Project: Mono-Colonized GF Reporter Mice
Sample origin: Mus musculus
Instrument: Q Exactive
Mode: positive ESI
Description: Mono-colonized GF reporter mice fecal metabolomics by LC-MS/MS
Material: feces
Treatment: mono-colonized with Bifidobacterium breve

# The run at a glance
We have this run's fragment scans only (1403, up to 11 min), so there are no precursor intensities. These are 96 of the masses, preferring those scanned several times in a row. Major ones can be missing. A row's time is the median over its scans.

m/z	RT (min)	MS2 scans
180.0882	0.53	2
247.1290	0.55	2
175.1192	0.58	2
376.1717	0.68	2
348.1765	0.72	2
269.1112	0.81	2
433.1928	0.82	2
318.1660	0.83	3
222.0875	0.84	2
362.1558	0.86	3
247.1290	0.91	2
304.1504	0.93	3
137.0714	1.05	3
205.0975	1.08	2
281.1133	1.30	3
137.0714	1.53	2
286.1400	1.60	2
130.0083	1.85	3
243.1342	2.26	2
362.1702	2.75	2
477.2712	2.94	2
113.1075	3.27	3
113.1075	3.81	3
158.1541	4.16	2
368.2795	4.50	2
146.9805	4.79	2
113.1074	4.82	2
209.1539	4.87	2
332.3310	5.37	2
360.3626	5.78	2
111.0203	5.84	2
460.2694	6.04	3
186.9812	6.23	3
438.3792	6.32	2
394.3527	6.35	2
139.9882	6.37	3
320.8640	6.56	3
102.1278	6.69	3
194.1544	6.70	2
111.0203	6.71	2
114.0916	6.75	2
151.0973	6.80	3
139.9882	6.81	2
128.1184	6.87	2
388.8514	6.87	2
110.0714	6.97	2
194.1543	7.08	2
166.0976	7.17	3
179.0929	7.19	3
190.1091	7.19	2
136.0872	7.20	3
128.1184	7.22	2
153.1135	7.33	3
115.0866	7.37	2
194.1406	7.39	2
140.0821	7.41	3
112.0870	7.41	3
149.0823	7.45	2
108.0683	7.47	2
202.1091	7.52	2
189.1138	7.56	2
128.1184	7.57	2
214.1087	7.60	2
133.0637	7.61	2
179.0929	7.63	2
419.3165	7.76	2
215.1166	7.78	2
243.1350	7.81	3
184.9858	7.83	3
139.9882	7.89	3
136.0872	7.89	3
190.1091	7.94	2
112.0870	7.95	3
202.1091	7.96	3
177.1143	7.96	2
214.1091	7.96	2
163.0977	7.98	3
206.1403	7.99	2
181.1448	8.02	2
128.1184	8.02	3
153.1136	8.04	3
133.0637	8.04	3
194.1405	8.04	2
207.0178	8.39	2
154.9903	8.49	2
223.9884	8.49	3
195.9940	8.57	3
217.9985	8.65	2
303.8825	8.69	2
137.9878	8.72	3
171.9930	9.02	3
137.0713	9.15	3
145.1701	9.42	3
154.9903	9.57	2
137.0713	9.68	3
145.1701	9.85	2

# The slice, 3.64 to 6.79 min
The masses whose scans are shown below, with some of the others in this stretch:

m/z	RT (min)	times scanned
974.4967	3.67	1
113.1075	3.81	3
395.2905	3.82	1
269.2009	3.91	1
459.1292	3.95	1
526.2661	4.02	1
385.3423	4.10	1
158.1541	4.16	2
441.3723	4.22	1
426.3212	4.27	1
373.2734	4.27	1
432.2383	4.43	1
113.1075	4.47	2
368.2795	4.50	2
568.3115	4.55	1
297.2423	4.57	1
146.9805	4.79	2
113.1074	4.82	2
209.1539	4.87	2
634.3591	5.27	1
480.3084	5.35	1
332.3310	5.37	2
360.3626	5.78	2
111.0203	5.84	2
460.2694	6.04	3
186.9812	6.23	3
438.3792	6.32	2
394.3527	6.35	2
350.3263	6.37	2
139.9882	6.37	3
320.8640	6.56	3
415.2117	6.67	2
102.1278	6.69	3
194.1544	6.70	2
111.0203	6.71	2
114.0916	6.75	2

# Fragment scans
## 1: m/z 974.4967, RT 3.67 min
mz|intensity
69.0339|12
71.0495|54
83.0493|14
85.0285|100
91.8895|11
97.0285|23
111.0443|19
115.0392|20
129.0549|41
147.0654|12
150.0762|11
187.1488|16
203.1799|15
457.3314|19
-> Likely formula C47H72O20 ([M+NH4]+, ion C47H76NO20+). Confidence 0.93.
Chance of each structure for C47H72O20 [M+NH4]+:
  CC1OC(OC2C(OC(=O)C34CCC(C)(C)CC3C3=CCC5C6(C)CC(O)C(OC7OC(C(=O)O)C(O)C(O)C7O)C(C)(C(=O)O)C6CCC5(C)C3(C)CC4)OCC(O)C2O)C(O)C(O)C1O 0.19
  other 0.81
Peak formulas, by exact mass:
  457.3314 C29H45O4+
  203.1799 C15H23+
  187.1488 C14H19+
  150.0762 C5H12NO4+
  147.0654 C6H11O4+
  129.0549 C6H9O3+
  115.0392 C5H7O3+
  111.0443 C6H7O2+
  97.0285 C5H5O2+
  85.0285 C4H5O2+
  83.0493 C5H7O+
  71.0495 C4H7O+
  69.0339 C4H5O+

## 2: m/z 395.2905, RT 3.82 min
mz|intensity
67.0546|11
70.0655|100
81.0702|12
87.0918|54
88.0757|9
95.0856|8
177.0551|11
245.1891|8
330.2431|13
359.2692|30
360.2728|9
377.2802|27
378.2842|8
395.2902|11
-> Likely formula C22H38N2O4 ([M+H]+, ion C22H39N2O4+). Confidence 0.82.
Peak formulas, by exact mass:
  395.2902 precursor
  377.2802 C22H37N2O3+ (loss of H2O)
  359.2692 C22H35N2O2+ (loss of 2 H2O)
  330.2431 C21H32NO2+
  177.0551 C10H9O3+
  95.0856 C7H11+
  88.0757 C4H10NO+
  87.0918 C4H11N2+
  81.0702 C6H9+
  70.0655 C4H8N+
  67.0546 C5H7+

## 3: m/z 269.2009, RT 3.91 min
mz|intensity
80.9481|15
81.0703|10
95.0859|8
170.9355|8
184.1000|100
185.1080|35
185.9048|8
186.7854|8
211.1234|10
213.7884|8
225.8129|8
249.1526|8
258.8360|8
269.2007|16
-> Ion formula probably C18H25N2+. This spectrum alone may not be enough to confirm it. Confidence 0.61.
Chance of each structure for C18H24N2 [M+H]+:
  6PPD, CC(C)CC(C)Nc1ccc(Nc2ccccc2)cc1 0.39
  N-(4-Methylpentan-2-yl)-N-phenylbenzene-1,4-diamine, CC(C)CC(C)N(c1ccccc1)c1ccc(N)cc1 0.09
  4-N-(3-methylpentan-2-yl)-1-N-phenylbenzene-1,4-diamine, CCC(C)C(C)Nc1ccc(Nc2ccccc2)cc1 0.04
  other 0.48
Peak formulas, by exact mass:
  269.2007 precursor
  211.1234 C14H15N2+ (loss of C4H10)
  185.1080 C12H13N2+ (loss of C6H12)
  184.1000 C12H12N2+•
  95.0859 C7H11+
  81.0703 C6H9+

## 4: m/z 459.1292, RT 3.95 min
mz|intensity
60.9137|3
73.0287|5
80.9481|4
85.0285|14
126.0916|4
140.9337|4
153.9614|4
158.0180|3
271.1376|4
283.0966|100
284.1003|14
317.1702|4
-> Ion formula probably C23H23O10+. This ion alone may not settle the call. Confidence 0.55.
Peak formulas, by exact mass:
  283.0966 C17H15O4+
  85.0285 C4H5O2+
  73.0287 C3H5O2+

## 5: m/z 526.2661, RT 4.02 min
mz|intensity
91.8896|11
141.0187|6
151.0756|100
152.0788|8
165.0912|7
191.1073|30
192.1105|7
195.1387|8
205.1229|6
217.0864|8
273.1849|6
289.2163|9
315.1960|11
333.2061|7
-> Likely formula C26H36O10 ([M+NH4]+, ion C26H40NO10+). Confidence 0.94. Class: Organooxygen compounds.
Peak formulas, by exact mass:
  333.2061 C20H29O4+
  315.1960 C20H27O3+
  289.2163 C19H29O2+
  273.1849 C18H25O2+
  217.0864 C13H13O3+
  205.1229 C13H17O2+
  195.1387 C12H19O2+
  191.1073 C12H15O2+
  165.0912 C10H13O2+
  151.0756 C9H11O2+
  141.0187 C6H5O4+

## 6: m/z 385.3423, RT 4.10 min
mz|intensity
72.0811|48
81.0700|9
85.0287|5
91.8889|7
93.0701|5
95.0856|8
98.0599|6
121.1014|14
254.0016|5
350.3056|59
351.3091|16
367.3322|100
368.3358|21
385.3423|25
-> Likely formula C22H44N2O3 ([M+H]+, ion C22H45N2O3+). Confidence 0.96.
Peak formulas, by exact mass:
  385.3423 precursor
  367.3322 C22H43N2O2+ (loss of H2O)
  350.3056 C22H40NO2+ (loss of H2O + NH3)
  121.1014 C9H13+
  98.0599 C5H8NO+
  95.0856 C7H11+
  93.0701 C7H9+
  85.0287 C4H5O2+
  81.0700 C6H9+
  72.0811 C4H10N+

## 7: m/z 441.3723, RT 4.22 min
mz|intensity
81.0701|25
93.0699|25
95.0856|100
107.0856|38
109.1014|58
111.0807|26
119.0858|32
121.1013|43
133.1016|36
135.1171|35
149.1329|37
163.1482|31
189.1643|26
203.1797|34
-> Composition C30H49O2+; not identified further. Confidence 1.00. Class: Prenol lipids.
Peak formulas, by exact mass:
  203.1797 C15H23+
  189.1643 C14H21+
  163.1482 C12H19+
  149.1329 C11H17+
  135.1171 C10H15+
  133.1016 C10H13+
  121.1013 C9H13+
  119.0858 C9H11+
  111.0807 C7H11O+
  109.1014 C8H13+
  107.0856 C8H11+
  95.0856 C7H11+
  93.0699 C7H9+
  81.0701 C6H9+

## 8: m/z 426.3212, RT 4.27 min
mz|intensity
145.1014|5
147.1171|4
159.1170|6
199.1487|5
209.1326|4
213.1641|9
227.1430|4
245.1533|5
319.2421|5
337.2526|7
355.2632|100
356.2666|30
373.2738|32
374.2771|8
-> C24H40O5, seen as [M+NH4]+. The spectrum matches cholic acid, CC(CCC(=O)O)C1CCC2C3C(O)CC4CC(O)CCC4(C)C3CC(O)C12C (MSI level 2). Compound class: Lipids and lipid-like molecules / Steroids and steroid derivatives.
Peak formulas, by exact mass:
  373.2738 C24H37O3+ (loss of 2 H2O + NH3)
  355.2632 C24H35O2+
  337.2526 C24H33O+
  227.1430 C16H19O+
  213.1641 C16H21+
  209.1326 C16H17+
  199.1487 C15H19+
  159.1170 C12H15+
  147.1171 C11H15+
  145.1014 C11H13+

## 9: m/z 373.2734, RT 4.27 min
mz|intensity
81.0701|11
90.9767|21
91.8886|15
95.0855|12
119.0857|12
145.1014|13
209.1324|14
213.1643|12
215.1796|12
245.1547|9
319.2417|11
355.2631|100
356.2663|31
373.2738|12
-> Comes out with scan 8, and together they fit one molecule, C24H40O5, as [M+NH4]+ there and [M+H-2H2O]+ here. That would make the ion C24H37O3+.
Peak formulas, by exact mass:
  373.2738 precursor
  355.2631 C24H35O2+ (loss of H2O)
  319.2417 C24H31+ (loss of 3 H2O)
  245.1547 C16H21O2+
  215.1796 C16H23+
  213.1643 C16H21+
  145.1014 C11H13+
  119.0857 C9H11+
  95.0855 C7H11+
  81.0701 C6H9+

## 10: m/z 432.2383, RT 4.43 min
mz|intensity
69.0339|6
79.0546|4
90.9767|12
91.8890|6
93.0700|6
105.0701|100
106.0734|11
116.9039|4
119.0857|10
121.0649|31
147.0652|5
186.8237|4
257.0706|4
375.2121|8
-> Likely formula C24H30O6 ([M+NH4]+, ion C24H34NO6+). Confidence 0.94.
Peak formulas, by exact mass:
  147.0652 C6H11O4+
  121.0649 C8H9O+
  119.0857 C9H11+
  105.0701 C8H9+
  93.0700 C7H9+
  79.0546 C6H7+
  69.0339 C4H5O+

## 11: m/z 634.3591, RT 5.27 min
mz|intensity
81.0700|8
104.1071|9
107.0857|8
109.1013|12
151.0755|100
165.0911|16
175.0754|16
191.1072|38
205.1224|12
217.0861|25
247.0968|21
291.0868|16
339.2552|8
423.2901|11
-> Likely formula C34H48O10 ([M+NH4]+, ion C34H52NO10+). Confidence 0.93.
Peak formulas, by exact mass:
  423.2901 C28H39O3+
  339.2552 C20H35O4+
  291.0868 C15H15O6+
  247.0968 C14H15O4+
  217.0861 C13H13O3+
  205.1224 C13H17O2+
  191.1072 C12H15O2+
  175.0754 C11H11O2+
  165.0911 C10H13O2+
  151.0755 C9H11O2+
  109.1013 C8H13+
  107.0857 C8H11+
  81.0700 C6H9+

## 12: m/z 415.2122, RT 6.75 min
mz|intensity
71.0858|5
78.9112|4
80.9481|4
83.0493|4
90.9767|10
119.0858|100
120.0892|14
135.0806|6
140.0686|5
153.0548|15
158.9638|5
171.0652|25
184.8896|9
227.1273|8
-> Composition C24H31O6+; not identified further. Confidence 0.95.
Peak formulas, by exact mass:
  227.1273 C12H19O4+
  171.0652 C8H11O4+
  153.0548 C8H9O3+
  135.0806 C9H11O+
  119.0858 C9H11+
  83.0493 C5H7O+
  71.0858 C5H11+

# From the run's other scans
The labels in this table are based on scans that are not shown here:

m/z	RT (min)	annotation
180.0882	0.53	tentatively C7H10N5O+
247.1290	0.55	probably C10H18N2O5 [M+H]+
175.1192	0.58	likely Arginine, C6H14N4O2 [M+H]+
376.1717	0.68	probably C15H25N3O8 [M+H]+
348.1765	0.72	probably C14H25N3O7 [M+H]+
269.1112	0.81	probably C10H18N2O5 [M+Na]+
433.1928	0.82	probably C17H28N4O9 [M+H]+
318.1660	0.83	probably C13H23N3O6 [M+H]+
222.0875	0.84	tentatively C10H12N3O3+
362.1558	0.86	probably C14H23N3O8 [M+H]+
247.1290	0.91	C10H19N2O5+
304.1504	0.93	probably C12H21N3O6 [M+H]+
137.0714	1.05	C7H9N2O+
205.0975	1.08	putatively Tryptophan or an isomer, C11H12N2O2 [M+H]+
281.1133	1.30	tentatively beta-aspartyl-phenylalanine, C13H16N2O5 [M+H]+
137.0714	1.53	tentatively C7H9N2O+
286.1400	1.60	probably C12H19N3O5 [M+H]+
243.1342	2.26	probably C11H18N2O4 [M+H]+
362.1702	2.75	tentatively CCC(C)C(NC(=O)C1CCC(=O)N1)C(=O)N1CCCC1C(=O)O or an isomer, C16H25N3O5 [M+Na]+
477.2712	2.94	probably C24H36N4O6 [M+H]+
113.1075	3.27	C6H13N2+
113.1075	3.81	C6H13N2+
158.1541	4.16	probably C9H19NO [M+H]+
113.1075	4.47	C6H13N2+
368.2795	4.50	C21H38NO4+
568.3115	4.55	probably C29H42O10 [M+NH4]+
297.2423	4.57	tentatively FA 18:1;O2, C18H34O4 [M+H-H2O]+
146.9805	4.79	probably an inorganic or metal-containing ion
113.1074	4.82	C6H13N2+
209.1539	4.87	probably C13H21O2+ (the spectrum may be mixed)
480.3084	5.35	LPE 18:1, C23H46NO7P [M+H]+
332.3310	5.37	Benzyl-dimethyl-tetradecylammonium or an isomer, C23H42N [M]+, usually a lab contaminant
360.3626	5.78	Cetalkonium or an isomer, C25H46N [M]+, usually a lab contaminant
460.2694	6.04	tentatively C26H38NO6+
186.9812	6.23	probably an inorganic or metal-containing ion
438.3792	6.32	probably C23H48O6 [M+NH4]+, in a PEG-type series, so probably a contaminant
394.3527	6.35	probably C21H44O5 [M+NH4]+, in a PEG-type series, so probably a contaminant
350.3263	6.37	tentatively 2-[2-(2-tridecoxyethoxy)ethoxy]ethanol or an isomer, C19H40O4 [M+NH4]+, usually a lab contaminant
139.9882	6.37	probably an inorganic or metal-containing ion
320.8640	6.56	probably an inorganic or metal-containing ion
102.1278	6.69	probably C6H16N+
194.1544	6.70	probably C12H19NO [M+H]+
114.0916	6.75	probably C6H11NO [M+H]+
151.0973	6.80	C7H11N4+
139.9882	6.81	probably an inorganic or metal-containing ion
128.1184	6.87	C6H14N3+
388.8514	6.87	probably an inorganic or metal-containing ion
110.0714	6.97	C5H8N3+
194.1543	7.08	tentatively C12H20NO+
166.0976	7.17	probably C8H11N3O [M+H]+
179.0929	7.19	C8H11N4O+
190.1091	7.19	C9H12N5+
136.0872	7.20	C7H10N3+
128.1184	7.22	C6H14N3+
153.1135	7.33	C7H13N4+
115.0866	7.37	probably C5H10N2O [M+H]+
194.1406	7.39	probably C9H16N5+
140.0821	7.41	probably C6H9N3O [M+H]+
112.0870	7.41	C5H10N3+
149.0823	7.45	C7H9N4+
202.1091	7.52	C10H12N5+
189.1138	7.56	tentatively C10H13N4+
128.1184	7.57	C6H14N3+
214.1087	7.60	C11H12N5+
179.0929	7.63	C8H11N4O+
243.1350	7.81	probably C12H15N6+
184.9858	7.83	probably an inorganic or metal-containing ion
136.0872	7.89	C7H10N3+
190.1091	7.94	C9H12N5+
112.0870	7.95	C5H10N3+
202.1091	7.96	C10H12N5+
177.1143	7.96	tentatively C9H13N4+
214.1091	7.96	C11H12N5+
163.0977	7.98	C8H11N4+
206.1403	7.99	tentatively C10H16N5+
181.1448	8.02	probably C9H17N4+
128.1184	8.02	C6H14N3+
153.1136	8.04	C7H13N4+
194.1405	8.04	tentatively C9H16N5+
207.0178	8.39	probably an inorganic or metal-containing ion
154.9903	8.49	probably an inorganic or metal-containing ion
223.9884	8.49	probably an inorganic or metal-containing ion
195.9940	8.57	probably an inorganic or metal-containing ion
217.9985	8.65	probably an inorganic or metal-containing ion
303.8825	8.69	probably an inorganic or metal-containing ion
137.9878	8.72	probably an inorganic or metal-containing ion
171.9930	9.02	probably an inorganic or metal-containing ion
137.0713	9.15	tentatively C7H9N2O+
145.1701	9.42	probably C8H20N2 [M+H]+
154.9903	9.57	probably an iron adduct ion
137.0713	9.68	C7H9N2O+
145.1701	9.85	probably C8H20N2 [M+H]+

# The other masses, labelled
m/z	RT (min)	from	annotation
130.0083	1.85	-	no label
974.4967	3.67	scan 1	probably C47H72O20 [M+NH4]+
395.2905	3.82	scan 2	probably C22H38N2O4 [M+H]+
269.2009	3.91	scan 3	tentatively C18H25N2+
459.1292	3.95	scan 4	tentatively C23H23O10+
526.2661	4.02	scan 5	probably C26H36O10 [M+NH4]+
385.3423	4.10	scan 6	probably C22H44N2O3 [M+H]+
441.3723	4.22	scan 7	C30H49O2+
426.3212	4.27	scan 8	putatively cholic acid, C24H40O5 [M+NH4]+
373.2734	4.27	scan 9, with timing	probably [M+H-2H2O]+ of the molecule that gives 426.3212 (putatively cholic acid)
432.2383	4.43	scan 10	probably C24H30O6 [M+NH4]+
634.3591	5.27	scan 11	probably C34H48O10 [M+NH4]+
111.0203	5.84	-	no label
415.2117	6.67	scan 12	C24H31O6+
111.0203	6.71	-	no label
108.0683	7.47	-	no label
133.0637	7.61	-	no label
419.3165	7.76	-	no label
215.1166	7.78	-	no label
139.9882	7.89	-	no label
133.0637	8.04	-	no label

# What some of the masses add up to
- At 4.27 min, 2 masses probably come from one molecule, putatively cholic acid (C24H40O5): 426.3212 [M+NH4]+ and 373.2734 [M+H-2H2O]+.